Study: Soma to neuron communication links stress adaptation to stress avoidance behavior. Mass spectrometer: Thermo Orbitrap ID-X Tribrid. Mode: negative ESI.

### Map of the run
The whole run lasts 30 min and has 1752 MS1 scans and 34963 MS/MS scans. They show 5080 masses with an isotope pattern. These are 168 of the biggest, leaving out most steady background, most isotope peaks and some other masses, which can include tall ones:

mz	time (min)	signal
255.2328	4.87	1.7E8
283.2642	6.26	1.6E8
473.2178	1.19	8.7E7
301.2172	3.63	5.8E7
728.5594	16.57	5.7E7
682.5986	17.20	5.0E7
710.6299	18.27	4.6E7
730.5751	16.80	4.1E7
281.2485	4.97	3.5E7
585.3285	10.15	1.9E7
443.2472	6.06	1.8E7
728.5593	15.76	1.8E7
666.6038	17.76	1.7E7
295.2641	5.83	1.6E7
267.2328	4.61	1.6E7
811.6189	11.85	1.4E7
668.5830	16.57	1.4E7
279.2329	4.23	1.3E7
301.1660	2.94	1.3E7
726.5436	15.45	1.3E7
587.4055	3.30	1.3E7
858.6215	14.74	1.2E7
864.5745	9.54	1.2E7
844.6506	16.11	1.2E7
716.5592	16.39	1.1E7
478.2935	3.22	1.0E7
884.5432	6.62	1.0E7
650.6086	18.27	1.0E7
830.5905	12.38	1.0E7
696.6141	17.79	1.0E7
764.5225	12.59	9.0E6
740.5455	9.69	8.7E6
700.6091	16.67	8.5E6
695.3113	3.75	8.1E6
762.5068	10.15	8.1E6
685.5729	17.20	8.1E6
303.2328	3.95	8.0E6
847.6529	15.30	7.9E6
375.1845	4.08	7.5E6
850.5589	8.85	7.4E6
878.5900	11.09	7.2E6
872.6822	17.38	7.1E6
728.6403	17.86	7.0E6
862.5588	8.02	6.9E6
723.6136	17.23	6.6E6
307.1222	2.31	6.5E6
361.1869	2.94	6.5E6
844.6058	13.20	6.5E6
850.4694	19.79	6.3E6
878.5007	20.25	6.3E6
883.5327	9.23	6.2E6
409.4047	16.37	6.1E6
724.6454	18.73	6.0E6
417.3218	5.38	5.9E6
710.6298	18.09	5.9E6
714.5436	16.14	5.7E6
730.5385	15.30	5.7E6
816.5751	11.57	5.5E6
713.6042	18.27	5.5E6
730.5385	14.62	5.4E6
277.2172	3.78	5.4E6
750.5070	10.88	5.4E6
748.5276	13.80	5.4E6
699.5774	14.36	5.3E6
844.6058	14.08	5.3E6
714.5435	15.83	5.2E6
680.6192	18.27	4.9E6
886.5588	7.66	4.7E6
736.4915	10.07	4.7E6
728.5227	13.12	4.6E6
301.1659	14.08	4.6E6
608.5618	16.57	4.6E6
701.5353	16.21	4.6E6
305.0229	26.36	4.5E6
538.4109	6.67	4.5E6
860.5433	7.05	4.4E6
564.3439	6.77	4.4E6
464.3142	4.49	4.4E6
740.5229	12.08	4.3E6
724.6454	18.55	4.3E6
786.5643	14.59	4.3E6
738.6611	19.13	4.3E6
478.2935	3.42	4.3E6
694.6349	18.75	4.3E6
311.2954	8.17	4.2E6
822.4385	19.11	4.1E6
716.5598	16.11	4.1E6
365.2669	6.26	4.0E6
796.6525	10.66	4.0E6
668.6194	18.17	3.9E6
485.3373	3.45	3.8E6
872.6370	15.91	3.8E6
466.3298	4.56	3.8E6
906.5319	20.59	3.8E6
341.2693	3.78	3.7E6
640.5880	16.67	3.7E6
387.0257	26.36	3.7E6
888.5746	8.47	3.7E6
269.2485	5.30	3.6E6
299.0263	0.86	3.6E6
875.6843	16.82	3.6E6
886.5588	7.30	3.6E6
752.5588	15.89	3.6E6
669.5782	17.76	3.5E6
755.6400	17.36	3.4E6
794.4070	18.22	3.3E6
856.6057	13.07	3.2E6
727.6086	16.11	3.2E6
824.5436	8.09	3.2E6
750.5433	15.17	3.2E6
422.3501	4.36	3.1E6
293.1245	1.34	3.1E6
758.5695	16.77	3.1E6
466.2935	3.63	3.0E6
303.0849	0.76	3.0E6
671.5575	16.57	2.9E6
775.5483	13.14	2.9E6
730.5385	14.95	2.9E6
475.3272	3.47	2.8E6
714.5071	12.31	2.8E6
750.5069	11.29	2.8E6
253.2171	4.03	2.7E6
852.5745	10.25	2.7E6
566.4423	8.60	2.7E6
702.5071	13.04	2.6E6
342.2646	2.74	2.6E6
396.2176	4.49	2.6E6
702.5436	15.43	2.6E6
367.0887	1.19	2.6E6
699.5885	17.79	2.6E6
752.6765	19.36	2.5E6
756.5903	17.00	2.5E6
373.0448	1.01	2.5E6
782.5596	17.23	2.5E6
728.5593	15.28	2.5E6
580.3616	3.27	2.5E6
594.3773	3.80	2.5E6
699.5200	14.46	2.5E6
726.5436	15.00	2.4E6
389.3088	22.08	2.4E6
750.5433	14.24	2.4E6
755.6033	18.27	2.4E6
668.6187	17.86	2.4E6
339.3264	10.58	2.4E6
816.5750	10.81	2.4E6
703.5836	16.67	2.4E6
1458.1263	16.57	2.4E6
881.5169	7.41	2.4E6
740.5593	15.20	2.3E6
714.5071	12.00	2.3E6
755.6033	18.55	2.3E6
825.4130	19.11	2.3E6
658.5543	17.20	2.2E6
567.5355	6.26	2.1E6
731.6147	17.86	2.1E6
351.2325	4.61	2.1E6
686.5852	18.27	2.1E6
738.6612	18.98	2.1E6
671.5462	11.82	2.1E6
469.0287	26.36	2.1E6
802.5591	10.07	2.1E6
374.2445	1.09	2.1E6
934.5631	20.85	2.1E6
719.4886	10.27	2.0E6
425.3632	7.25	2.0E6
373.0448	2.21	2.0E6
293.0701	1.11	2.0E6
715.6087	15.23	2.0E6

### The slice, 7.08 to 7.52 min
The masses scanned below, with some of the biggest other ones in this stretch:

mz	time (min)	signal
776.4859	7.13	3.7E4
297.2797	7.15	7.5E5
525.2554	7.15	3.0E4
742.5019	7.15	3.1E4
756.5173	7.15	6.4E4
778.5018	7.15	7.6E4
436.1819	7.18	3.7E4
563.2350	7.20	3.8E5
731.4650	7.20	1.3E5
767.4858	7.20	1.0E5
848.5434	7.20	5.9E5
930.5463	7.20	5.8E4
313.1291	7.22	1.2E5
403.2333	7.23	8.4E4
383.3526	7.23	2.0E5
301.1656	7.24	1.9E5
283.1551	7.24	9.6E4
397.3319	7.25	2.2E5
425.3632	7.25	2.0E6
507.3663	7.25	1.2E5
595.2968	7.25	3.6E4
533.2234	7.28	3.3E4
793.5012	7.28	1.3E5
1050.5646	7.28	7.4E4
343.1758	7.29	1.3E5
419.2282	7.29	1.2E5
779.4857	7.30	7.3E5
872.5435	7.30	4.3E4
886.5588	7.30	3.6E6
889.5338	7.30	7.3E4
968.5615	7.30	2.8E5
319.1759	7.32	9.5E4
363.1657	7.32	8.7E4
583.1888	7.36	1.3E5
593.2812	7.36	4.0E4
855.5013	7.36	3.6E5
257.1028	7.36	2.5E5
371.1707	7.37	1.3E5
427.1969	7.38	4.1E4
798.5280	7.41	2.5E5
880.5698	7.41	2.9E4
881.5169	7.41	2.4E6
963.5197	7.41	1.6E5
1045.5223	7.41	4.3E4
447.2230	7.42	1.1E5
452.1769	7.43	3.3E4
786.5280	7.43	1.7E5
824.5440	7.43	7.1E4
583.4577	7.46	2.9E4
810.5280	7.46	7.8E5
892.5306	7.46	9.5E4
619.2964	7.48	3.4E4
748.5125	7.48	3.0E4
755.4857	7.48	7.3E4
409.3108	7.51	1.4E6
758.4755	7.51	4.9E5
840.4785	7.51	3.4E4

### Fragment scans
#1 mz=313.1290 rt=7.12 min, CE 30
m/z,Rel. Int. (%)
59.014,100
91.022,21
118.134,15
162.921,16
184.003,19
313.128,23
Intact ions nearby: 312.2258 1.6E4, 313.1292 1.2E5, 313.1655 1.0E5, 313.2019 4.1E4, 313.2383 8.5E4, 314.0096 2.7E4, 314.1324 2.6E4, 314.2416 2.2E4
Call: Composition C15H21O7-; not identified further. This ion alone may not settle the call.
Peak formulas, by exact mass: 59.014: C2H3O2-; 313.128: C15H21O7- (precursor)

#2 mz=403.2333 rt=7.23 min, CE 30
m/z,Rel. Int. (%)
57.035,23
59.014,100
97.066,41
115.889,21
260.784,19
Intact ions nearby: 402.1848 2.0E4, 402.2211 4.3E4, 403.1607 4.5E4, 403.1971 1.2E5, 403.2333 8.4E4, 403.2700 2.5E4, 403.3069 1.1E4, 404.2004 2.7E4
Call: Composition C20H35O8-; not identified further.
Peak formulas, by exact mass: 57.035: C3H5O-; 59.014: C2H3O2-; 97.066: C6H9O-

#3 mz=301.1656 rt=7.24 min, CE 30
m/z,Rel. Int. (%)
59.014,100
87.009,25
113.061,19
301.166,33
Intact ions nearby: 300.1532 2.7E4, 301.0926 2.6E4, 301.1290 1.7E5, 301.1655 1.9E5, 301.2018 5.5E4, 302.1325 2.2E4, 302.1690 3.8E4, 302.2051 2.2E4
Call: Composition C15H25O6-; not identified further.
Peak formulas, by exact mass: 59.014: C2H3O2-; 87.009: C3H3O3-; 113.061: C6H9O2-; 301.166: C15H25O6- (precursor)

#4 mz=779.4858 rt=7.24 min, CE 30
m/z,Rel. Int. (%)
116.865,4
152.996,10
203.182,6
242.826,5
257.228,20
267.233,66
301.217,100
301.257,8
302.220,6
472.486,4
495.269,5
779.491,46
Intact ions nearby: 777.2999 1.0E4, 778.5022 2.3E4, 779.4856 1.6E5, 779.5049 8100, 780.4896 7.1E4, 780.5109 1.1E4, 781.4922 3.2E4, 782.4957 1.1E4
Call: Fragments are those of a phosphatidylglycerol (or its isomer BMP). Mass fits PG 17:1_20:5, C43H73O10P, as [M-H]-. Double-bond positions are not determined.
Peak formulas, by exact mass: 152.996: C3H6O5P-; 257.228: C19H29-; 267.233: C17H31O2-; 301.217: C20H29O2-; 779.491: C43H72O10P- (precursor)

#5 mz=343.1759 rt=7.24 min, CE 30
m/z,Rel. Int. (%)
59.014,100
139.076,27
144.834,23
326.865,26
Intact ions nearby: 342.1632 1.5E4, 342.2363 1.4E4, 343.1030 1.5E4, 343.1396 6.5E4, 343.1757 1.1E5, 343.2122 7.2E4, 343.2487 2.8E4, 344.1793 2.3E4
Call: Composition C17H27O7-; not identified further.
Peak formulas, by exact mass: 59.014: C2H3O2-; 139.076: C8H11O2-

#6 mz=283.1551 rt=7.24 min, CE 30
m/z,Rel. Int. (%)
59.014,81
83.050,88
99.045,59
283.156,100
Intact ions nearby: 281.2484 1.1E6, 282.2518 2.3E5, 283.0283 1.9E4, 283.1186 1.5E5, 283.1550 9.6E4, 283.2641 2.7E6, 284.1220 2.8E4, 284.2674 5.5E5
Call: Composition C15H23O5-; not identified further.
Peak formulas, by exact mass: 59.014: C2H3O2-; 83.050: C5H7O-; 99.045: C5H7O2-; 283.156: C15H23O5- (precursor)

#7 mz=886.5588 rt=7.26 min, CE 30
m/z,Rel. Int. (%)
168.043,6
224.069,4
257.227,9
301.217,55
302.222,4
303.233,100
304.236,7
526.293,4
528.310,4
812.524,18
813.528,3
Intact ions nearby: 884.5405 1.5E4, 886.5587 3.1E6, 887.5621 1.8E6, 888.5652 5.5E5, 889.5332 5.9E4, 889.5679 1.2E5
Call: [M+CH3COO]- of PC 20:4_20:5, C48H78NO8P (rule-based lipid annotation).
Peak formulas, by exact mass: 168.043: C4H11NO4P-; 257.227: C19H29-; 301.217: C20H29O2-; 303.233: C20H31O2-; 526.293: C27H45NO7P-; 528.310: C27H47NO7P-; 812.524: C47H75NO8P- loss of C3H6O2

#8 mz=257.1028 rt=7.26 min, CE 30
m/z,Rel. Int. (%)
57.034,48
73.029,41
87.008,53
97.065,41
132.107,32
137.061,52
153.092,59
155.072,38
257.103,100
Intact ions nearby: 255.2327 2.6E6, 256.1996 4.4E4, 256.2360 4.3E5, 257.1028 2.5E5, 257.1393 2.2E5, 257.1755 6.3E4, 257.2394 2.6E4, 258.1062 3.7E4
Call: Composition C12H17O6-; not identified further.
Peak formulas, by exact mass: 57.034: C3H5O-; 73.029: C3H5O2-; 87.008: C3H3O3-; 97.065: C6H9O-; 137.061: C8H9O2-; 153.092: C9H13O2-; 155.072: C8H11O3-; 257.103: C12H17O6- (precursor)

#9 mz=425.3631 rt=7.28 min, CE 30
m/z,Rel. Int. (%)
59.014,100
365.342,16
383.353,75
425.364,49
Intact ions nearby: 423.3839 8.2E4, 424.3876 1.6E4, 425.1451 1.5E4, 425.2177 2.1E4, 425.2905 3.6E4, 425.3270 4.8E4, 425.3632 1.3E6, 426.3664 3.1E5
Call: Composition C26H49O4-; not identified further. Likely class: Fatty Acyls.
Peak formulas, by exact mass: 59.014: C2H3O2-; 365.342: C24H45O2- loss of C2H4O2; 383.353: C24H47O3- loss of C2H2O; 425.364: C26H49O4- (precursor)

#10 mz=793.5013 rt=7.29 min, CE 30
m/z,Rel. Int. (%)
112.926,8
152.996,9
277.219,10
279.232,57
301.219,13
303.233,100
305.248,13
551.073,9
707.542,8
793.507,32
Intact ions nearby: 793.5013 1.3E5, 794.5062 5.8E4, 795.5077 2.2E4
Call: [M-H]- of PG 18:2_20:4, C44H75O10P (rule-based lipid annotation). Double-bond positions are not determined.
Peak formulas, by exact mass: 152.996: C3H6O5P-; 279.232: C18H31O2-; 303.233: C20H31O2-; 305.248: C20H33O2-; 793.507: C44H74O10P- (precursor)

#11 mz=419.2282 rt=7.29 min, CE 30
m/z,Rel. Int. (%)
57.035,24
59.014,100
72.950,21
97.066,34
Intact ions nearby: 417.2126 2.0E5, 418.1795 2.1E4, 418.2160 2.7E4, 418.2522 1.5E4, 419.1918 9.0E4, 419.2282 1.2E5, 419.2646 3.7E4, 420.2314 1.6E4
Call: Composition C20H35O9-; not identified further.
Peak formulas, by exact mass: 57.035: C3H5O-; 59.014: C2H3O2-; 97.066: C6H9O-

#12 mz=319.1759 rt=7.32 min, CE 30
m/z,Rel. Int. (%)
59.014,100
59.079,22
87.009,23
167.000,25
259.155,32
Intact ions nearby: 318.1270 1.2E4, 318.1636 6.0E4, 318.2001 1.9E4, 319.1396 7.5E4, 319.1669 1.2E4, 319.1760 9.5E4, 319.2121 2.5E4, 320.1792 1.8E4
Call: Composition C15H27O7-; not identified further.
Peak formulas, by exact mass: 59.014: C2H3O2-; 87.009: C3H3O3-; 259.155: C13H23O5- loss of C2H4O2

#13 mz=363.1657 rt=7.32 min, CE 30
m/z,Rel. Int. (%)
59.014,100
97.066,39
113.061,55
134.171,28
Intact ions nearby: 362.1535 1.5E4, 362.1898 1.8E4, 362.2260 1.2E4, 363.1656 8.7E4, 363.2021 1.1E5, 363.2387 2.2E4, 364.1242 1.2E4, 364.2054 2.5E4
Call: Composition C16H27O9-; not identified further.
Peak formulas, by exact mass: 59.014: C2H3O2-; 97.066: C6H9O-; 113.061: C6H9O2-

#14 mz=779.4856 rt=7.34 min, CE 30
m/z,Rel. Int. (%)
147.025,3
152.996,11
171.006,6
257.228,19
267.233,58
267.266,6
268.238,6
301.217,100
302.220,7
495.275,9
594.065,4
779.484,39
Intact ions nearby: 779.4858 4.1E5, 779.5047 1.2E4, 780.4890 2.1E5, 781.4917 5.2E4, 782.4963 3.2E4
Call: The fragments point to phosphatidylglycerol (or its isomer BMP): PG 17:1_20:5, C43H73O10P, [M-H]-.
Peak formulas, by exact mass: 152.996: C3H6O5P-; 171.006: C3H8O6P-; 257.228: C19H29-; 267.233: C17H31O2-; 301.217: C20H29O2-; 779.484: C43H72O10P- (precursor)

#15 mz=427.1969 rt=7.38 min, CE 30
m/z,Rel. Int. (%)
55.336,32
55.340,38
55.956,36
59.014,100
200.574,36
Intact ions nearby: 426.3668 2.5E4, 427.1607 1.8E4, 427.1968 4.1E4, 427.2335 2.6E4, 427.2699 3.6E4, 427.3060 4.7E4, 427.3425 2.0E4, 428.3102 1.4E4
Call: Ion formula probably C21H31O9-. This ion alone may not settle the call. Much of the strong signal is not assigned to this ion. The spectrum may be mixed.

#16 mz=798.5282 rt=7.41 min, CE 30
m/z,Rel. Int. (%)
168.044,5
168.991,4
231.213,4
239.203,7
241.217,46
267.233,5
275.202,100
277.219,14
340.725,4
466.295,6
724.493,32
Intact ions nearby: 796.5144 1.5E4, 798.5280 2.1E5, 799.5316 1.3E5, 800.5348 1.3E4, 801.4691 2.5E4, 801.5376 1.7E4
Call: Lipid: PC 15:0_18:4 (C41H74NO8P, [M+CH3COO]-).
Peak formulas, by exact mass: 168.991: C3H6O6P-; 231.213: C17H27-; 239.203: C15H27O2-; 241.217: C15H29O2-; 267.233: C17H31O2-; 275.202: C18H27O2-; 466.295: C22H45NO7P-; 724.493: C40H71NO8P- loss of C3H6O2

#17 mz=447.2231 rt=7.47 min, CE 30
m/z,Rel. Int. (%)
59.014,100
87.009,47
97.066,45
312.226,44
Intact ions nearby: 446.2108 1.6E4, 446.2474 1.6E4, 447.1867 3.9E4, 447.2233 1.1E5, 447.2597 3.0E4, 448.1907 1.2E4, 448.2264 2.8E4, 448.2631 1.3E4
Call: Composition C21H35O10-; not identified further.
Peak formulas, by exact mass: 59.014: C2H3O2-; 87.009: C3H3O3-; 97.066: C6H9O-

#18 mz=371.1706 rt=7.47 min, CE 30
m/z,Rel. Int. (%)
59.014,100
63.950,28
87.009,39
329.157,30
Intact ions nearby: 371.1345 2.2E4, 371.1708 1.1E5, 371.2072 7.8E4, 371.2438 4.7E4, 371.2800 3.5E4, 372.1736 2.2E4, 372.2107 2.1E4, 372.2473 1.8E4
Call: Composition C18H27O8-; not identified further.
Peak formulas, by exact mass: 59.014: C2H3O2-; 87.009: C3H3O3-

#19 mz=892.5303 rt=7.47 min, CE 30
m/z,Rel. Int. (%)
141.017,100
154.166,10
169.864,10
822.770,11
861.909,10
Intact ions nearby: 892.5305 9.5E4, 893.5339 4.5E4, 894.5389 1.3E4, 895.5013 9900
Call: Ion formula probably C46H80NNaO12P-. This ion alone may not settle the call.
Peak formulas, by exact mass: 141.017: C4H6NaO4-

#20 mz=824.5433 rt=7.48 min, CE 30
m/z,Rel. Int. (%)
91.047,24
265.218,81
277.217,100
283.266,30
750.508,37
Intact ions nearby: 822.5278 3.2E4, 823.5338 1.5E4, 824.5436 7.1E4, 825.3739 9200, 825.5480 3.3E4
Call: Lipid: PC 17:2_18:3 (C43H76NO8P, [M+CH3COO]-).
Peak formulas, by exact mass: 265.218: C17H29O2-; 277.217: C18H29O2-; 750.508: C42H73NO8P- loss of C3H6O2

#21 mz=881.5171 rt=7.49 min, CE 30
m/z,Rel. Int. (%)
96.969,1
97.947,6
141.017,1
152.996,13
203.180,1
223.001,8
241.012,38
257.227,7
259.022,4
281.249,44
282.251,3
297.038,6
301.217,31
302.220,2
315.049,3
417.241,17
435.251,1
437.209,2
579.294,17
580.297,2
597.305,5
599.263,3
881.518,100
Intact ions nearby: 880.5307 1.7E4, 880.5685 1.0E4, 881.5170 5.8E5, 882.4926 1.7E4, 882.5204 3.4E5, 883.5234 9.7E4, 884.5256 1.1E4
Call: [M-H]- of PI 18:1_20:5, C47H79O13P (rule-based lipid annotation).
Peak formulas, by exact mass: 152.996: C3H6O5P-; 223.001: C6H8O7P-; 241.012: C6H10O8P-; 257.227: C19H29-; 259.022: C6H12O9P-; 281.249: C18H33O2-; 297.038: C9H14O9P-; 301.217: C20H29O2-; 315.049: C9H16O10P-; 417.241: C21H38O6P-; 579.294: C27H48O11P-; 597.305: C27H50O12P-; 599.263: C29H44O11P-; 881.518: C47H78O13P- (precursor)

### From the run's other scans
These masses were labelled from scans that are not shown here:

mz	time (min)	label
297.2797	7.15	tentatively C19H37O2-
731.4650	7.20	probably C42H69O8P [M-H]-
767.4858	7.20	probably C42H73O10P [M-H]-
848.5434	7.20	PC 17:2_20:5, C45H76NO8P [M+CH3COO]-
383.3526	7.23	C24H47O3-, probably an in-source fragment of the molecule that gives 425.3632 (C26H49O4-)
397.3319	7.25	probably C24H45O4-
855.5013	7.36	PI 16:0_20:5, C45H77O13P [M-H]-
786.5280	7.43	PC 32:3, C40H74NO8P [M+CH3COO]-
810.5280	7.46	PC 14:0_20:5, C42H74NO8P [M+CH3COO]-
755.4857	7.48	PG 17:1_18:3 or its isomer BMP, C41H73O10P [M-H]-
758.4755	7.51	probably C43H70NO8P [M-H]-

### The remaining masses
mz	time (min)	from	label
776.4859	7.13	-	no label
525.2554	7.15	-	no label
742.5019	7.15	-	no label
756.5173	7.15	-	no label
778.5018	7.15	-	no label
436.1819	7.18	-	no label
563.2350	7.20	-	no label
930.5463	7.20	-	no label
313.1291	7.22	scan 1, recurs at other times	probably C15H21O7- (perhaps background, or a peak's tail)
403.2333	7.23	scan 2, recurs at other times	C20H35O8- (perhaps background, or a peak's tail)
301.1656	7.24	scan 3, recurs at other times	C15H25O6- (perhaps background, or a peak's tail)
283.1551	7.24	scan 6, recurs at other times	C15H23O5- (perhaps background, or a peak's tail)
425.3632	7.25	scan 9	C26H49O4-
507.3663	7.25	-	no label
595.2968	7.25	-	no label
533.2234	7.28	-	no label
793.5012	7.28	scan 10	PG 18:2_20:4 or its isomer BMP, C44H75O10P [M-H]-
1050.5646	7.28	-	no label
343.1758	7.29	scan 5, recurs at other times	C17H27O7- (perhaps background, or a peak's tail)
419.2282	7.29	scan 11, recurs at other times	C20H35O9- (perhaps background, or a peak's tail)
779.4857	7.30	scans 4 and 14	PG 17:1_20:5 or its isomer BMP, C43H73O10P [M-H]-
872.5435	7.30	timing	probably [M+HCOO]- of the molecule that gives 886.5588 (PC 20:4_20:5)
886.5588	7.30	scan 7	PC 20:4_20:5, C48H78NO8P [M+CH3COO]-
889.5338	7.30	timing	probably [M+NO3]- of the molecule that gives 886.5588 (PC 20:4_20:5)
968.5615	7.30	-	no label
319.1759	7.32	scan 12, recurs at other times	C15H27O7- (perhaps background, or a peak's tail)
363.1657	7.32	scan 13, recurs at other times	C16H27O9- (perhaps background, or a peak's tail)
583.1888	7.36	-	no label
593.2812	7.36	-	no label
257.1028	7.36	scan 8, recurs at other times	C12H17O6- (perhaps background, or a peak's tail)
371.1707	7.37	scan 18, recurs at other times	C18H27O8- (perhaps background, or a peak's tail)
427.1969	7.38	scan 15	tentatively C21H31O9- (the spectrum may be mixed)
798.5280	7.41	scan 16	PC 15:0_18:4, C41H74NO8P [M+CH3COO]-
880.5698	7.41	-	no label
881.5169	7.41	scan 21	PI 18:1_20:5, C47H79O13P [M-H]-
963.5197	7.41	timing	probably [M-H+CH3COONa]- of the molecule that gives 881.5169 (PI 18:1_20:5)
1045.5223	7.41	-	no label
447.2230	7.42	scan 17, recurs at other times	C21H35O10- (perhaps background, or a peak's tail)
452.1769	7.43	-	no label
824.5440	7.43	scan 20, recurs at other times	PC 17:2_18:3, C43H76NO8P [M+CH3COO]- (perhaps background, or a peak's tail)
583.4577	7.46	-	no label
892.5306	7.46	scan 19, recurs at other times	tentatively C46H80NNaO12P- (perhaps background, or a peak's tail)
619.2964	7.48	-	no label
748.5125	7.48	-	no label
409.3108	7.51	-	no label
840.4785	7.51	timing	probably [M-H+CH3COONa]- of the molecule that gives 758.4755 (C43H70NO8P)

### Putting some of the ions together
- At 7.30 min, 3 masses probably come from one molecule, PC 20:4_20:5 (C48H78NO8P): 886.5588 [M+CH3COO]-, 872.5435 [M+HCOO]- and 889.5338 [M+NO3]-.
- At 7.41 min, 2 masses probably come from one molecule, PI 18:1_20:5 (C47H79O13P): 881.5169 [M-H]- and 963.5197 [M-H+CH3COONa]-.
- At 7.51 min, 2 masses probably come from one molecule, C43H70NO8P: 758.4755 [M-H]- and 840.4785 [M-H+CH3COONa]-.